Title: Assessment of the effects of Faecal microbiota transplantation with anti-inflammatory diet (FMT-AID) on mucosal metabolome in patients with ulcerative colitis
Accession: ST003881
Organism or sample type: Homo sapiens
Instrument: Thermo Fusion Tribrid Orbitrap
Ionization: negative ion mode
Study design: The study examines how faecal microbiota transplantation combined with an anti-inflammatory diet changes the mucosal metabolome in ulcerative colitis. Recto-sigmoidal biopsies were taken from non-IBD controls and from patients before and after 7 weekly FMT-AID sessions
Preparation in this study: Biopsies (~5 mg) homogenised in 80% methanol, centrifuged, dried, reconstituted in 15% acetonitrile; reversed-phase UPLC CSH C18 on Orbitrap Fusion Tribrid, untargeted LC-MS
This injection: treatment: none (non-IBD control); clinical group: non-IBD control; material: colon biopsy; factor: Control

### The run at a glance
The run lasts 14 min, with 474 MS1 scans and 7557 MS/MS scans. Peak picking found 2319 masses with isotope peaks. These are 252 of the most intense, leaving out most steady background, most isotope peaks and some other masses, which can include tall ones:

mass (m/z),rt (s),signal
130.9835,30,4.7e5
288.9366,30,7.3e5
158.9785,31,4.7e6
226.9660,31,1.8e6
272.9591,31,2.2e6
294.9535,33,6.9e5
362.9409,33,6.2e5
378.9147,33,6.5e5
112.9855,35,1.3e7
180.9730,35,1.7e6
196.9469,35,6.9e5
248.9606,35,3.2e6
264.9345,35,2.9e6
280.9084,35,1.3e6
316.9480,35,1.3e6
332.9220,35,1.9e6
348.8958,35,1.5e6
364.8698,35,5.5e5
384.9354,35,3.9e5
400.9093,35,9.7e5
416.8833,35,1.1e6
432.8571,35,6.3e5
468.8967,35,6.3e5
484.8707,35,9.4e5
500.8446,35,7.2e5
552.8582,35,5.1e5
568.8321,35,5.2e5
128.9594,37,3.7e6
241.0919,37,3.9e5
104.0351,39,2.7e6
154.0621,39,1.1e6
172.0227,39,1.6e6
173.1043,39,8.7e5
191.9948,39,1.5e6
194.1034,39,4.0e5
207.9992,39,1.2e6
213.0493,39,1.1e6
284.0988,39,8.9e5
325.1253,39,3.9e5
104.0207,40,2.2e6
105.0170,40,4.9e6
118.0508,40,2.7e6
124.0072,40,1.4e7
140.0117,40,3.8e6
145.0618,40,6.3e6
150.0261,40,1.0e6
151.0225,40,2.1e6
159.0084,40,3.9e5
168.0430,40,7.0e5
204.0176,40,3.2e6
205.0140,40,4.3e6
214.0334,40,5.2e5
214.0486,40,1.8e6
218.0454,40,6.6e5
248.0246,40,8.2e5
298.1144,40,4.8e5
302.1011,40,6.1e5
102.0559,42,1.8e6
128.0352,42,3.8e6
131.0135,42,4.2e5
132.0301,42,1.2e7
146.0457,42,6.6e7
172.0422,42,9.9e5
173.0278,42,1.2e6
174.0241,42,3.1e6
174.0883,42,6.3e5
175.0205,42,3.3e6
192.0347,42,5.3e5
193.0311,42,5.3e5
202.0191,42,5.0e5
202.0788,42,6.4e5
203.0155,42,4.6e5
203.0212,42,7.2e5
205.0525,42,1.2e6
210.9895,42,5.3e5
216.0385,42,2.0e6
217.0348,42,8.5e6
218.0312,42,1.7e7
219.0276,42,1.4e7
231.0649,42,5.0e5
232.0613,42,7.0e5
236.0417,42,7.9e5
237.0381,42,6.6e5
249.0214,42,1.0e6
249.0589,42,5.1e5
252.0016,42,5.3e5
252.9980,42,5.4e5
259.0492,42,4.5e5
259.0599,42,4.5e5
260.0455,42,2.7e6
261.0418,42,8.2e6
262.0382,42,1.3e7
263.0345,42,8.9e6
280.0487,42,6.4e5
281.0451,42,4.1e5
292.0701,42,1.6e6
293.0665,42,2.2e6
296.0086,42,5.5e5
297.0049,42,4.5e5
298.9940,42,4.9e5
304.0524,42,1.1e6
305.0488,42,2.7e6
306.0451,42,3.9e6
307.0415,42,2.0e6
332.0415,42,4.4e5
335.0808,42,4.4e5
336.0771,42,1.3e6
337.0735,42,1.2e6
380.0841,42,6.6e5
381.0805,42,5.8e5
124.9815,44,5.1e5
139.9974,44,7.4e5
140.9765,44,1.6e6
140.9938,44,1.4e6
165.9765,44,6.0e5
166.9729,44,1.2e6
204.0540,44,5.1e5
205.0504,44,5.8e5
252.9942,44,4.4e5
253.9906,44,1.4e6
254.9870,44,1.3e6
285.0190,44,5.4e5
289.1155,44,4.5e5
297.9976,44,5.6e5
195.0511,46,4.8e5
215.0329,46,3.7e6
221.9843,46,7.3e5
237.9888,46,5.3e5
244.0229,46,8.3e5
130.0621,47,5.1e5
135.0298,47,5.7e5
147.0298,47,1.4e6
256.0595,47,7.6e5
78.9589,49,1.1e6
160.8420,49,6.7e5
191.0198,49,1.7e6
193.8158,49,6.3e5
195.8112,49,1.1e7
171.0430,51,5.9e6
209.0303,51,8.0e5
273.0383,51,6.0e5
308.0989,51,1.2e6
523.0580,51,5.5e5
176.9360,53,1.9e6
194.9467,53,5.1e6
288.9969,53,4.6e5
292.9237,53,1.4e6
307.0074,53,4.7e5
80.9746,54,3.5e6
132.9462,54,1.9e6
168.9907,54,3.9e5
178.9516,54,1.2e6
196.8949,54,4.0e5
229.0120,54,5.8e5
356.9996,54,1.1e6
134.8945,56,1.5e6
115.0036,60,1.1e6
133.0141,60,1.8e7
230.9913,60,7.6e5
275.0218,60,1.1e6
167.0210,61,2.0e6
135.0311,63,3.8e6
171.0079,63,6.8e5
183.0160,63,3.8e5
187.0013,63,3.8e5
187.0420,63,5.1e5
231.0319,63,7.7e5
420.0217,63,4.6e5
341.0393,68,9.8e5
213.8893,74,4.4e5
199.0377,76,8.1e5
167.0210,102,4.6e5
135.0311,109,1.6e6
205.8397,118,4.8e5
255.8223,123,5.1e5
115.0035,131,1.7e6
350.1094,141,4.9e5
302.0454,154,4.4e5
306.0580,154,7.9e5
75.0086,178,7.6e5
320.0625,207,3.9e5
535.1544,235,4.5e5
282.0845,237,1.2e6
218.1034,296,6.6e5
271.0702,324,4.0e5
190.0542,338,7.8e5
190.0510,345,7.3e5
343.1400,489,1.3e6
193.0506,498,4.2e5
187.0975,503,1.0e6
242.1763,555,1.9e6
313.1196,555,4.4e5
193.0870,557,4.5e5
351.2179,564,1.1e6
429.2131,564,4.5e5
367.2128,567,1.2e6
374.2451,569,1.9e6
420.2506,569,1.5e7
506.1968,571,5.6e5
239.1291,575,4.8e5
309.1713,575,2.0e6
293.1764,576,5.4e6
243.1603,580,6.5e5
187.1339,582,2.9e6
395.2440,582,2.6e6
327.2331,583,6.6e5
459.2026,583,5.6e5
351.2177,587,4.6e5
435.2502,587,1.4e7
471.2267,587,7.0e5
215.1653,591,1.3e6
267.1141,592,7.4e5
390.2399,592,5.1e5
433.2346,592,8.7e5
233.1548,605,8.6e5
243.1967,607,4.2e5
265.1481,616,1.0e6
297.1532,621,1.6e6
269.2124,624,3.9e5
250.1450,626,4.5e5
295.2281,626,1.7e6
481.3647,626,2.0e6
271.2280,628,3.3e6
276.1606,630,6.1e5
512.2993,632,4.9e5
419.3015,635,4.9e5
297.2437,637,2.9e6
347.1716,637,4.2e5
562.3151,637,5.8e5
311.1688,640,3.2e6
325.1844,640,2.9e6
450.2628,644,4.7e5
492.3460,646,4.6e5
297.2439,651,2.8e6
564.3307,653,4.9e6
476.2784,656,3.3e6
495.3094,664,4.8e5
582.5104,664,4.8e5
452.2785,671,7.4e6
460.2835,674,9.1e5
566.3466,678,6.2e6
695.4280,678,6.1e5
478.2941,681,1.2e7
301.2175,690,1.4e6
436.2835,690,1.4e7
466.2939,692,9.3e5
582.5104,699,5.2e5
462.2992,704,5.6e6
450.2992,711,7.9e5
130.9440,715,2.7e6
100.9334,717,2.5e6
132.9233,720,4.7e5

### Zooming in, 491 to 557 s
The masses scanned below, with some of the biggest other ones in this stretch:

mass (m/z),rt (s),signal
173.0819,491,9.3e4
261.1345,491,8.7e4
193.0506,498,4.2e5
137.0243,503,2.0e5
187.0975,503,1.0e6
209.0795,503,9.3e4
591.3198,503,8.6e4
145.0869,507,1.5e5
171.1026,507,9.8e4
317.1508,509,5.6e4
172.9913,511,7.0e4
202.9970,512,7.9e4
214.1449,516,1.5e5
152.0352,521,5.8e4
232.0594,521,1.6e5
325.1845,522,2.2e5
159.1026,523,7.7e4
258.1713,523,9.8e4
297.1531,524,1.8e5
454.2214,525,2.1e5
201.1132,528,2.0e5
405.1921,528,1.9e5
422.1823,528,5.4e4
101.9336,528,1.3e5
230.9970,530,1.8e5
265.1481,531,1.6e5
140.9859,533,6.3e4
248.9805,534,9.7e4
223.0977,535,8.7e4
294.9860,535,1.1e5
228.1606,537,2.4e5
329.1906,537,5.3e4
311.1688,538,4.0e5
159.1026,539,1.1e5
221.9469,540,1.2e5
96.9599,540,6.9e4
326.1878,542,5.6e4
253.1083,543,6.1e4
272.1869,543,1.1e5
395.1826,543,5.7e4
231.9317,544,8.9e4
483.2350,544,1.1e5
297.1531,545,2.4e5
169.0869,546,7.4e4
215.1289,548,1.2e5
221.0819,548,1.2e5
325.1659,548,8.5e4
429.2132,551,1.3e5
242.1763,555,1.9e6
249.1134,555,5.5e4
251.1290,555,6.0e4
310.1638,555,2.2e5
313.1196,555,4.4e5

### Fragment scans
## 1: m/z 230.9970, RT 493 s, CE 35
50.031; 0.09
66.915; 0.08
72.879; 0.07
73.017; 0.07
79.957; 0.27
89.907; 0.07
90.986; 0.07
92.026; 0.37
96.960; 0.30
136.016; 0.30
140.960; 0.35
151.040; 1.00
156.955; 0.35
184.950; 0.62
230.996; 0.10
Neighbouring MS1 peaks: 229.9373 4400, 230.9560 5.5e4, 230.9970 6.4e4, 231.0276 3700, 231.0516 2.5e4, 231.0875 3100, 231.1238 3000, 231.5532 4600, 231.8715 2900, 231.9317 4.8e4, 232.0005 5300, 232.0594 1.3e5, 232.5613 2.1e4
Likely formula C8H8O6S ([M-H]-, ion C8H7O6S-).
Peak formulas, by exact mass:
- 230.996: precursor
- 151.040: C8H7O3-
- 136.016: C7H4O3-•
- 96.960: HO4S-
- 92.026: C6H4O-•
- 90.986: C2H3O2S-
Possible structures for C8H8O6S [M-H]- (probability):
- 0.27 methyl-4-hydroxybenzoate O-sulfate, COC(=O)c1ccc(OS(=O)(=O)O)cc1
- 0.04 Vanillin-4-sulfate, COc1cc(C=O)ccc1OS(=O)(=O)O
- 0.04 COC(=O)c1cccc(OS(=O)(=O)O)c1 (in silico)
- 0.65 other

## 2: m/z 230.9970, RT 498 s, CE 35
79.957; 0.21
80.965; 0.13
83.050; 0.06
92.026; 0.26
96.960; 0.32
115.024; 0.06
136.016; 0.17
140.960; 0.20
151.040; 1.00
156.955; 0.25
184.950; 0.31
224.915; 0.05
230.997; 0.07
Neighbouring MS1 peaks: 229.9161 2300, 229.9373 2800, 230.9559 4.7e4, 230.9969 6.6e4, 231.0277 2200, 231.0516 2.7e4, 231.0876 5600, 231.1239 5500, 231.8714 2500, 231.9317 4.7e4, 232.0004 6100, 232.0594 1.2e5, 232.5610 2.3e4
Likely formula C8H8O6S ([M-H]-, ion C8H7O6S-).
Peak formulas, by exact mass:
- 230.997: precursor
- 151.040: C8H7O3-
- 136.016: C7H4O3-•
- 96.960: HO4S-
- 92.026: C6H4O-•
- 83.050: C5H7O-
- 80.965: HO3S-
Possible structures for C8H8O6S [M-H]- (probability):
- 0.27 methyl-4-hydroxybenzoate O-sulfate, COC(=O)c1ccc(OS(=O)(=O)O)cc1
- 0.04 Vanillin-4-sulfate, COc1cc(C=O)ccc1OS(=O)(=O)O
- 0.04 COC(=O)c1cccc(OS(=O)(=O)O)c1 (in silico)
- 0.65 other

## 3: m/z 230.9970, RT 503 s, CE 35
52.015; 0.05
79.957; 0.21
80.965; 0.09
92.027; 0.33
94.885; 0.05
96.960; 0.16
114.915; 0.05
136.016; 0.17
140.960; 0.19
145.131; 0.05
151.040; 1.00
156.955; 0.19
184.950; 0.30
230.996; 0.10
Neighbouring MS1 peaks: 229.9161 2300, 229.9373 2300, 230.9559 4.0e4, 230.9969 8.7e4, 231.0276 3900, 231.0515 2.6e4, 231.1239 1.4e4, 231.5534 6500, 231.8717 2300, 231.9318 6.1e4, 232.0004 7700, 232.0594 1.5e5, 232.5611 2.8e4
Likely formula C8H8O6S ([M-H]-, ion C8H7O6S-).
Peak formulas, by exact mass:
- 230.996: precursor
- 151.040: C8H7O3-
- 136.016: C7H4O3-•
- 96.960: HO4S-
- 92.027: C6H4O-•
- 80.965: HO3S-
Possible structures for C8H8O6S [M-H]- (probability):
- 0.27 methyl-4-hydroxybenzoate O-sulfate, COC(=O)c1ccc(OS(=O)(=O)O)cc1
- 0.04 Vanillin-4-sulfate, COc1cc(C=O)ccc1OS(=O)(=O)O
- 0.04 COC(=O)c1cccc(OS(=O)(=O)O)c1 (in silico)
- 0.65 other

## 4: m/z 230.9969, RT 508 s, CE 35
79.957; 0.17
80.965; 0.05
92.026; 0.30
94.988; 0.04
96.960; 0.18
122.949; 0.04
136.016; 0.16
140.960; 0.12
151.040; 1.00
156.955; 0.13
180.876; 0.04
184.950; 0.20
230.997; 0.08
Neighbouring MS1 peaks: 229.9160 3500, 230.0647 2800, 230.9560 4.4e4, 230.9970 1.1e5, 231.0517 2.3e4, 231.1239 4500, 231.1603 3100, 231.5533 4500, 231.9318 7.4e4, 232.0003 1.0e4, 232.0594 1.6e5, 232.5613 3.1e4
Likely formula C8H8O6S ([M-H]-, ion C8H7O6S-).
Peak formulas, by exact mass:
- 230.997: precursor
- 151.040: C8H7O3-
- 136.016: C7H4O3-•
- 96.960: HO4S-
- 92.026: C6H4O-•
- 80.965: HO3S-
Possible structures for C8H8O6S [M-H]- (probability):
- 0.27 methyl-4-hydroxybenzoate O-sulfate, COC(=O)c1ccc(OS(=O)(=O)O)cc1
- 0.04 Vanillin-4-sulfate, COc1cc(C=O)ccc1OS(=O)(=O)O
- 0.04 COC(=O)c1cccc(OS(=O)(=O)O)c1 (in silico)
- 0.65 other

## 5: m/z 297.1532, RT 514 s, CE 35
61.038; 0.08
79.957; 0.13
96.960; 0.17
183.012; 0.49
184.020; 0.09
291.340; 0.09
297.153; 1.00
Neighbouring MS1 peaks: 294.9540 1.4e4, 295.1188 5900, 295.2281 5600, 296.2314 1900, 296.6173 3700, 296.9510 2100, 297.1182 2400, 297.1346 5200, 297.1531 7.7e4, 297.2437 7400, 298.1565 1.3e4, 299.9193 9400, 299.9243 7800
Likely formula C16H26O3S ([M-H]-, ion C16H25O3S-).
Peak formulas, by exact mass:
- 297.153: precursor
- 184.020: C8H8O3S-•
- 183.012: C8H7O3S-
Possible structures for C16H26O3S [M-H]- (probability):
- 0.18 4-decan-3-ylbenzenesulfonic acid, CCCCCCCC(CC)c1ccc(S(=O)(=O)O)cc1
- 0.07 4-decan-2-ylbenzenesulfonic acid, CCCCCCCCC(C)c1ccc(S(=O)(=O)O)cc1
- 0.05 4-decylbenzenesulfonic acid, CCCCCCCCCCc1ccc(S(=O)(=O)O)cc1
- 0.04 4-decan-5-ylbenzenesulfonic acid, CCCCCC(CCCC)c1ccc(S(=O)(=O)O)cc1
- 0.04 C10-LAS, CCCCCCC(CCC)c1ccc(S(=O)(=O)O)cc1
- 0.62 other

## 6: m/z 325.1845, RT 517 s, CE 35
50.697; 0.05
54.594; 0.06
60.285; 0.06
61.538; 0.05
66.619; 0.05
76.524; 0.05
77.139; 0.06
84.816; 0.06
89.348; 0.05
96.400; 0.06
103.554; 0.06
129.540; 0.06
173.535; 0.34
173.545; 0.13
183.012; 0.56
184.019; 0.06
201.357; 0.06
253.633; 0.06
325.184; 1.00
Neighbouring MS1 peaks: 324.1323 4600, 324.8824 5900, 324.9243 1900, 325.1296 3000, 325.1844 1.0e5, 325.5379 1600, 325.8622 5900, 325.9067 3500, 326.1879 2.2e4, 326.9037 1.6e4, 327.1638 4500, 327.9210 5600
Likely formula C18H30O3S ([M-H]-, ion C18H29O3S-).

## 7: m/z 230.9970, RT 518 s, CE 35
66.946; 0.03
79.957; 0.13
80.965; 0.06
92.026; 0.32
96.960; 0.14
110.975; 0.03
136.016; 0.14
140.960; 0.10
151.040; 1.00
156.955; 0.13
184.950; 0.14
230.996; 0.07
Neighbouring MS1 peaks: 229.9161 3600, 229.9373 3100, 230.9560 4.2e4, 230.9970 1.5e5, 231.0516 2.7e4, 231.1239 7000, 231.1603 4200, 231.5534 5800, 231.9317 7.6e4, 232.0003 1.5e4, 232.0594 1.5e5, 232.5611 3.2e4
Likely formula C8H8O6S ([M-H]-, ion C8H7O6S-).
Peak formulas, by exact mass:
- 230.996: precursor
- 151.040: C8H7O3-
- 136.016: C7H4O3-•
- 96.960: HO4S-
- 92.026: C6H4O-•
- 80.965: HO3S-
Possible structures for C8H8O6S [M-H]- (probability):
- 0.27 methyl-4-hydroxybenzoate O-sulfate, COC(=O)c1ccc(OS(=O)(=O)O)cc1
- 0.04 Vanillin-4-sulfate, COc1cc(C=O)ccc1OS(=O)(=O)O
- 0.04 COC(=O)c1cccc(OS(=O)(=O)O)c1 (in silico)
- 0.65 other

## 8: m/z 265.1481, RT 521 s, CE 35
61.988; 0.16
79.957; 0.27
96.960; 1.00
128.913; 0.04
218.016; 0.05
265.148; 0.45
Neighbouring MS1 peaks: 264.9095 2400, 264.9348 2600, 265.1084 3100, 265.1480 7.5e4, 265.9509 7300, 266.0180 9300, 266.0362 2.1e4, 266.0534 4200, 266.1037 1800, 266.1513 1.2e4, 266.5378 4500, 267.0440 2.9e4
The ion is C12H25O4S-. Likely class: Organic sulfuric acids and derivatives.
Peak formulas, by exact mass:
- 265.148: precursor
- 96.960: HO4S-

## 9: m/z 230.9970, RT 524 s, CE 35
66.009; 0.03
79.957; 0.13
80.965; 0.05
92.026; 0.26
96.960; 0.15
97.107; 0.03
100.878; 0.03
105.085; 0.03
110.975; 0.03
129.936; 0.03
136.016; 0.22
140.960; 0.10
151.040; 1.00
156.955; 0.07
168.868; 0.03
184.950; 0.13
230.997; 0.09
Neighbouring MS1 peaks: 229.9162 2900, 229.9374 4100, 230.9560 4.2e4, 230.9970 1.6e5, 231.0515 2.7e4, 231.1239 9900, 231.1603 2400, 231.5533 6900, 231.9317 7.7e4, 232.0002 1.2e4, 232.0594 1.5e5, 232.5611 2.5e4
Likely formula C8H8O6S ([M-H]-, ion C8H7O6S-).
Peak formulas, by exact mass:
- 230.997: precursor
- 151.040: C8H7O3-
- 136.016: C7H4O3-•
- 96.960: HO4S-
- 92.026: C6H4O-•
- 80.965: HO3S-
Possible structures for C8H8O6S [M-H]- (probability):
- 0.27 methyl-4-hydroxybenzoate O-sulfate, COC(=O)c1ccc(OS(=O)(=O)O)cc1
- 0.04 Vanillin-4-sulfate, COc1cc(C=O)ccc1OS(=O)(=O)O
- 0.04 COC(=O)c1cccc(OS(=O)(=O)O)c1 (in silico)
- 0.65 other

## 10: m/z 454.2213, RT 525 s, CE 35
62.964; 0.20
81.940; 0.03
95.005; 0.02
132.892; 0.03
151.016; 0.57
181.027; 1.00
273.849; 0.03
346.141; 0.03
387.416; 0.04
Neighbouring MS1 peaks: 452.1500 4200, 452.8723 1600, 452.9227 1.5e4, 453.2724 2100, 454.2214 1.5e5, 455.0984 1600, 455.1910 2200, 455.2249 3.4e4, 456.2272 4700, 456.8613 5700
Best formula C19H38NO9P as [M-H]-; not identified further.
Peak formulas, by exact mass:
- 181.027: C5H10O5P-
- 151.016: C4H8O4P-

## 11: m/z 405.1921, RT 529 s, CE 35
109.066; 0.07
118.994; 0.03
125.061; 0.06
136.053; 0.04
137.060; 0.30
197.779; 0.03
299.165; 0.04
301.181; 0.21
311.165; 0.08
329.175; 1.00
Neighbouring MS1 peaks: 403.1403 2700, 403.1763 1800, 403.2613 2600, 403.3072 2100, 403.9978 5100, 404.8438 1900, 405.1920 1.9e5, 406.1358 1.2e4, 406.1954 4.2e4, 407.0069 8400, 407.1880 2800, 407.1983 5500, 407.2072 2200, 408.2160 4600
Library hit: Cortisone; C21H28O5; [M+HCOO]-; CC12CCC(=O)C=C1CCC1C2C(=O)CC2(C)C1CCC2(O)C(=O)CO.
Peak formulas, by exact mass:
- 329.175: C20H25O4- (piece *C(=O)C1(O)CCC2C3CCC4=CC(=O)CCC4(C)C3C(=O)CC21C)
- 311.165: C20H23O3-
- 301.181: C19H25O3- (piece *C1(O)CCC2C3CCC4=CC(=O)CCC4(C)C3C(=O)CC21C)
- 299.165: C19H23O3- (piece *C1(O)CCC2C3CCC4=CC(=O)CCC4(C)C3C(=O)CC21C)
- 137.060: C8H9O2-
- 125.061: C7H9O2-
- 109.066: C7H9O-

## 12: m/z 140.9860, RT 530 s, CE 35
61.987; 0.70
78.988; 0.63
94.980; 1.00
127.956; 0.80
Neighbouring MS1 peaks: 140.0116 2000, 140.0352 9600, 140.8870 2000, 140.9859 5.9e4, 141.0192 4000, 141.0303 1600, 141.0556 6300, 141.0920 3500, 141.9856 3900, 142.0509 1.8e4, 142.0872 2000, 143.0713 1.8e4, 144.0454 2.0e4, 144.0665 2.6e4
Likely inorganic or metal-containing ion.

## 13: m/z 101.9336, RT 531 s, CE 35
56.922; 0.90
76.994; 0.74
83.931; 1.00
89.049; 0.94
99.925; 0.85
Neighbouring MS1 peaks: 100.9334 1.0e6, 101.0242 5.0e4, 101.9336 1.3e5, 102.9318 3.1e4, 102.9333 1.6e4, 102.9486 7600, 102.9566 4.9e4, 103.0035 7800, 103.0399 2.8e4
Likely inorganic or metal-containing ion.

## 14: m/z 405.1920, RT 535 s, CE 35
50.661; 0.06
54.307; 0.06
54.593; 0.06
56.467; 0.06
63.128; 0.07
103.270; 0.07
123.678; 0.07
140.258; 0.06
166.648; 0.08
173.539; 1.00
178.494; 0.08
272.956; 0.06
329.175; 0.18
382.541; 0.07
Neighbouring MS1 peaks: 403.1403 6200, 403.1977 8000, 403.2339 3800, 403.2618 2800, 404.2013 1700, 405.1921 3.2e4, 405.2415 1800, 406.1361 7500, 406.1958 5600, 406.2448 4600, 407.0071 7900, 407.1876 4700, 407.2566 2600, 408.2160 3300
The ion is C22H29O7-. A better scan would help confirm this. Much of the strong signal is not assigned to this ion.

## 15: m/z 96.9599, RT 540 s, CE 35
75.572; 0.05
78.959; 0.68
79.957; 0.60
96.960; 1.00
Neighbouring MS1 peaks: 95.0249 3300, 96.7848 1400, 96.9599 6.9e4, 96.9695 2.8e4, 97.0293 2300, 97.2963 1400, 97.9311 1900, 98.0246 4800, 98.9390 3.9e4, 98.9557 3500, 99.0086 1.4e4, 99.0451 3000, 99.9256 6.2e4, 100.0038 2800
The ion is HO4S-. Possibly formed in the source.

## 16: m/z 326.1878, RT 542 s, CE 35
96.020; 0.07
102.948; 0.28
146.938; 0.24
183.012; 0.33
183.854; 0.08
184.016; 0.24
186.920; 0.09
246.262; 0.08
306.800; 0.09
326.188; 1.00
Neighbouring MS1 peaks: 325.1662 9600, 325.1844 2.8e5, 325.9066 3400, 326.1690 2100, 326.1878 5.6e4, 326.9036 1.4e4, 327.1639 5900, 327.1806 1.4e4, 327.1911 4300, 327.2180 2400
The ion is C18H29O3S-. The selected precursor is its M+1 isotope peak.

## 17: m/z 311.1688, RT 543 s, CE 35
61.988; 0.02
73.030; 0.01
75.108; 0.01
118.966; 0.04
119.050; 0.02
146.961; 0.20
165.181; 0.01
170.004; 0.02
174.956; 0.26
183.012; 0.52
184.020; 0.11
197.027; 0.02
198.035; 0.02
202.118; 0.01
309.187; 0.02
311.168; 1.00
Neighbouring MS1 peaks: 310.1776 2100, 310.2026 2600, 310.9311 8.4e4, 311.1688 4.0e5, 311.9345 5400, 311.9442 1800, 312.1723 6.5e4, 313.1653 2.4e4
The ion is C17H27O3S-.
Peak formulas, by exact mass:
- 311.168: precursor
- 197.027: C9H9O3S-
- 184.020: C8H8O3S-•
- 183.012: C8H7O3S-

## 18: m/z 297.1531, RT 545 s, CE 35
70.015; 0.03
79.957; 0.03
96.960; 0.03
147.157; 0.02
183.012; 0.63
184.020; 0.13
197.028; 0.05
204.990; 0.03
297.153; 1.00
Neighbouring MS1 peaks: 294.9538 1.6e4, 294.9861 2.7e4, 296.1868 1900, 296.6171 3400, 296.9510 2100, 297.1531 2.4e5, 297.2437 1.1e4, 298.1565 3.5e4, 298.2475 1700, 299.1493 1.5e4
Likely formula C16H26O3S ([M-H]-, ion C16H25O3S-).
Peak formulas, by exact mass:
- 297.153: precursor
- 197.028: C9H9O3S-
- 184.020: C8H8O3S-•
- 183.012: C8H7O3S-
Possible structures for C16H26O3S [M-H]- (probability):
- 0.19 4-decan-3-ylbenzenesulfonic acid, CCCCCCCC(CC)c1ccc(S(=O)(=O)O)cc1
- 0.07 4-decan-2-ylbenzenesulfonic acid, CCCCCCCCC(C)c1ccc(S(=O)(=O)O)cc1
- 0.05 4-decylbenzenesulfonic acid, CCCCCCCCCCc1ccc(S(=O)(=O)O)cc1
- 0.04 4-decan-5-ylbenzenesulfonic acid, CCCCCC(CCCC)c1ccc(S(=O)(=O)O)cc1
- 0.04 C10-LAS, CCCCCCC(CCC)c1ccc(S(=O)(=O)O)cc1
- 0.61 other

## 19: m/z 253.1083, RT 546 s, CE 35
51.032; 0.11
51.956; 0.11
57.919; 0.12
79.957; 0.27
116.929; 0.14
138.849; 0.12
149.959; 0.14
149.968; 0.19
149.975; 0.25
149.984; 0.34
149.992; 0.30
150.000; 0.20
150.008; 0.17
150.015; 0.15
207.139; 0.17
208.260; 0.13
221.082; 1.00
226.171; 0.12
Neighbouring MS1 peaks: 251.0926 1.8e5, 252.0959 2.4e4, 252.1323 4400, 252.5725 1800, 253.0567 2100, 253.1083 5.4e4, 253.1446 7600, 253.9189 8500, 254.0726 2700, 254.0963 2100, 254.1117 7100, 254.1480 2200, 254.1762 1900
Best ion formula, uncertain: C13H17O5-. Much of the strong signal is not assigned to this ion.

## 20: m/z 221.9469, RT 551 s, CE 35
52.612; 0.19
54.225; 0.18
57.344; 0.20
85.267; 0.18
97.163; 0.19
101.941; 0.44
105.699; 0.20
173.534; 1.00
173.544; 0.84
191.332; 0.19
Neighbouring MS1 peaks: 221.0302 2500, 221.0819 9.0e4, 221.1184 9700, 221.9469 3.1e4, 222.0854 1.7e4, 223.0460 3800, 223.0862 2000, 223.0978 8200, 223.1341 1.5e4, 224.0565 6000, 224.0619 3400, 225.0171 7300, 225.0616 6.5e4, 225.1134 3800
Likely inorganic or metal-containing ion. A better scan would help confirm this.

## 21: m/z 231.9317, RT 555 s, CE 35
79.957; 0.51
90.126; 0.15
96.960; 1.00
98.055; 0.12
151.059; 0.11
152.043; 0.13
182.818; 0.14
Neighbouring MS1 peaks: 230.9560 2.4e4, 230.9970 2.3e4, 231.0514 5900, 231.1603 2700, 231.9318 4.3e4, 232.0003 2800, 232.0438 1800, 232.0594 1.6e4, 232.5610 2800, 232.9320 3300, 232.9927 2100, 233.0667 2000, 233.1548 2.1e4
Likely inorganic or metal-containing ion.

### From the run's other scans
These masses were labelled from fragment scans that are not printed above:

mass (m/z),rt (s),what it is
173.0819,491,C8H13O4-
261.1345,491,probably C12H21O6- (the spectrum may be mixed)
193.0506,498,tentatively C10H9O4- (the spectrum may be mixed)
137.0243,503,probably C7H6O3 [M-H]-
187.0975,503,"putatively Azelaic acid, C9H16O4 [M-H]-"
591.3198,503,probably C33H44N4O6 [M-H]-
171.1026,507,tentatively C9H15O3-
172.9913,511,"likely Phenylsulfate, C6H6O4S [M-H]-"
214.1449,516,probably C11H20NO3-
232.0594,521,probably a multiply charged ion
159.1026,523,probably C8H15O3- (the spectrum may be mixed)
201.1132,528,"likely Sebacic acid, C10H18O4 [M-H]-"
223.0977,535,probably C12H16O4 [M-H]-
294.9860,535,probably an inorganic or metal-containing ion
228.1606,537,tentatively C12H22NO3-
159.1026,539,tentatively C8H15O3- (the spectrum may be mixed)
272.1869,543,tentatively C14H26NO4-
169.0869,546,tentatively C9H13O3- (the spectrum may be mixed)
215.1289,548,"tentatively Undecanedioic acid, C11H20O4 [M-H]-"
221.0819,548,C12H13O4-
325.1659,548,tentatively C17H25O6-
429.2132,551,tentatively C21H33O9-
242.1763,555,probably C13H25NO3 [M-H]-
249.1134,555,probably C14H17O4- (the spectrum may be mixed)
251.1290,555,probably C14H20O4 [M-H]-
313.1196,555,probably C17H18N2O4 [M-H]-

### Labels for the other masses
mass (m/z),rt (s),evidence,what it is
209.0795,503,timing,probably [M+Na-2H]- of the molecule that gives 187.0975 (putatively Azelaic acid)
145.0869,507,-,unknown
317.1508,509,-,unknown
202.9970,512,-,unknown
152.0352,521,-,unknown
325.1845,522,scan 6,probably C18H30O3S [M-H]-
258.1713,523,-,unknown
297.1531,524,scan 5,probably C16H26O3S [M-H]-
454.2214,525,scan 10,probably C19H38NO9P [M-H]-
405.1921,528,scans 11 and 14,"putatively Cortisone, C21H28O5 [M+HCOO]-"
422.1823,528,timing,probably [M+NO3]- of the molecule that gives 405.1921 (putatively Cortisone)
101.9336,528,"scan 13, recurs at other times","probably an inorganic or metal-containing ion (perhaps background, or a peak's tail)"
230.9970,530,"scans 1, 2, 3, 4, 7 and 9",probably C8H8O6S [M-H]-
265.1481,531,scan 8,C12H25O4S-
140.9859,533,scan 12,probably an inorganic or metal-containing ion
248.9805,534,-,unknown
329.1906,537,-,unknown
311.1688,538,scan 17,C17H27O3S-
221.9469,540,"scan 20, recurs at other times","probably an inorganic or metal-containing ion (perhaps background, or a peak's tail)"
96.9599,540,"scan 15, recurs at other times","probably HO4S- (perhaps background, or a peak's tail)"
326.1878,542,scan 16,perhaps an isotope peak of C18H29O3S-
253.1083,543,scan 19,tentatively C13H17O5- (the spectrum may be mixed)
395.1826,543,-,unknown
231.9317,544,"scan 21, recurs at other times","probably an inorganic or metal-containing ion (perhaps background, or a peak's tail)"
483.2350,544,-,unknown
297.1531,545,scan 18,probably C16H26O3S [M-H]-
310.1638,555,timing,probably [M-H+HCOONa]- of the molecule that gives 242.1763 (C13H25NO3)

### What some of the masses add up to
- At 503 s, 2 masses probably come from one molecule, putatively Azelaic acid (C9H16O4): 187.0975 [M-H]- and 209.0795 [M+Na-2H]-.
- At 528 s, 2 masses probably come from one molecule, putatively Cortisone (C21H28O5): 405.1921 [M+HCOO]- and 422.1823 [M+NO3]-.
- At 555 s, 2 masses probably come from one molecule, C13H25NO3: 242.1763 [M-H]- and 310.1638 [M-H+HCOONa]-.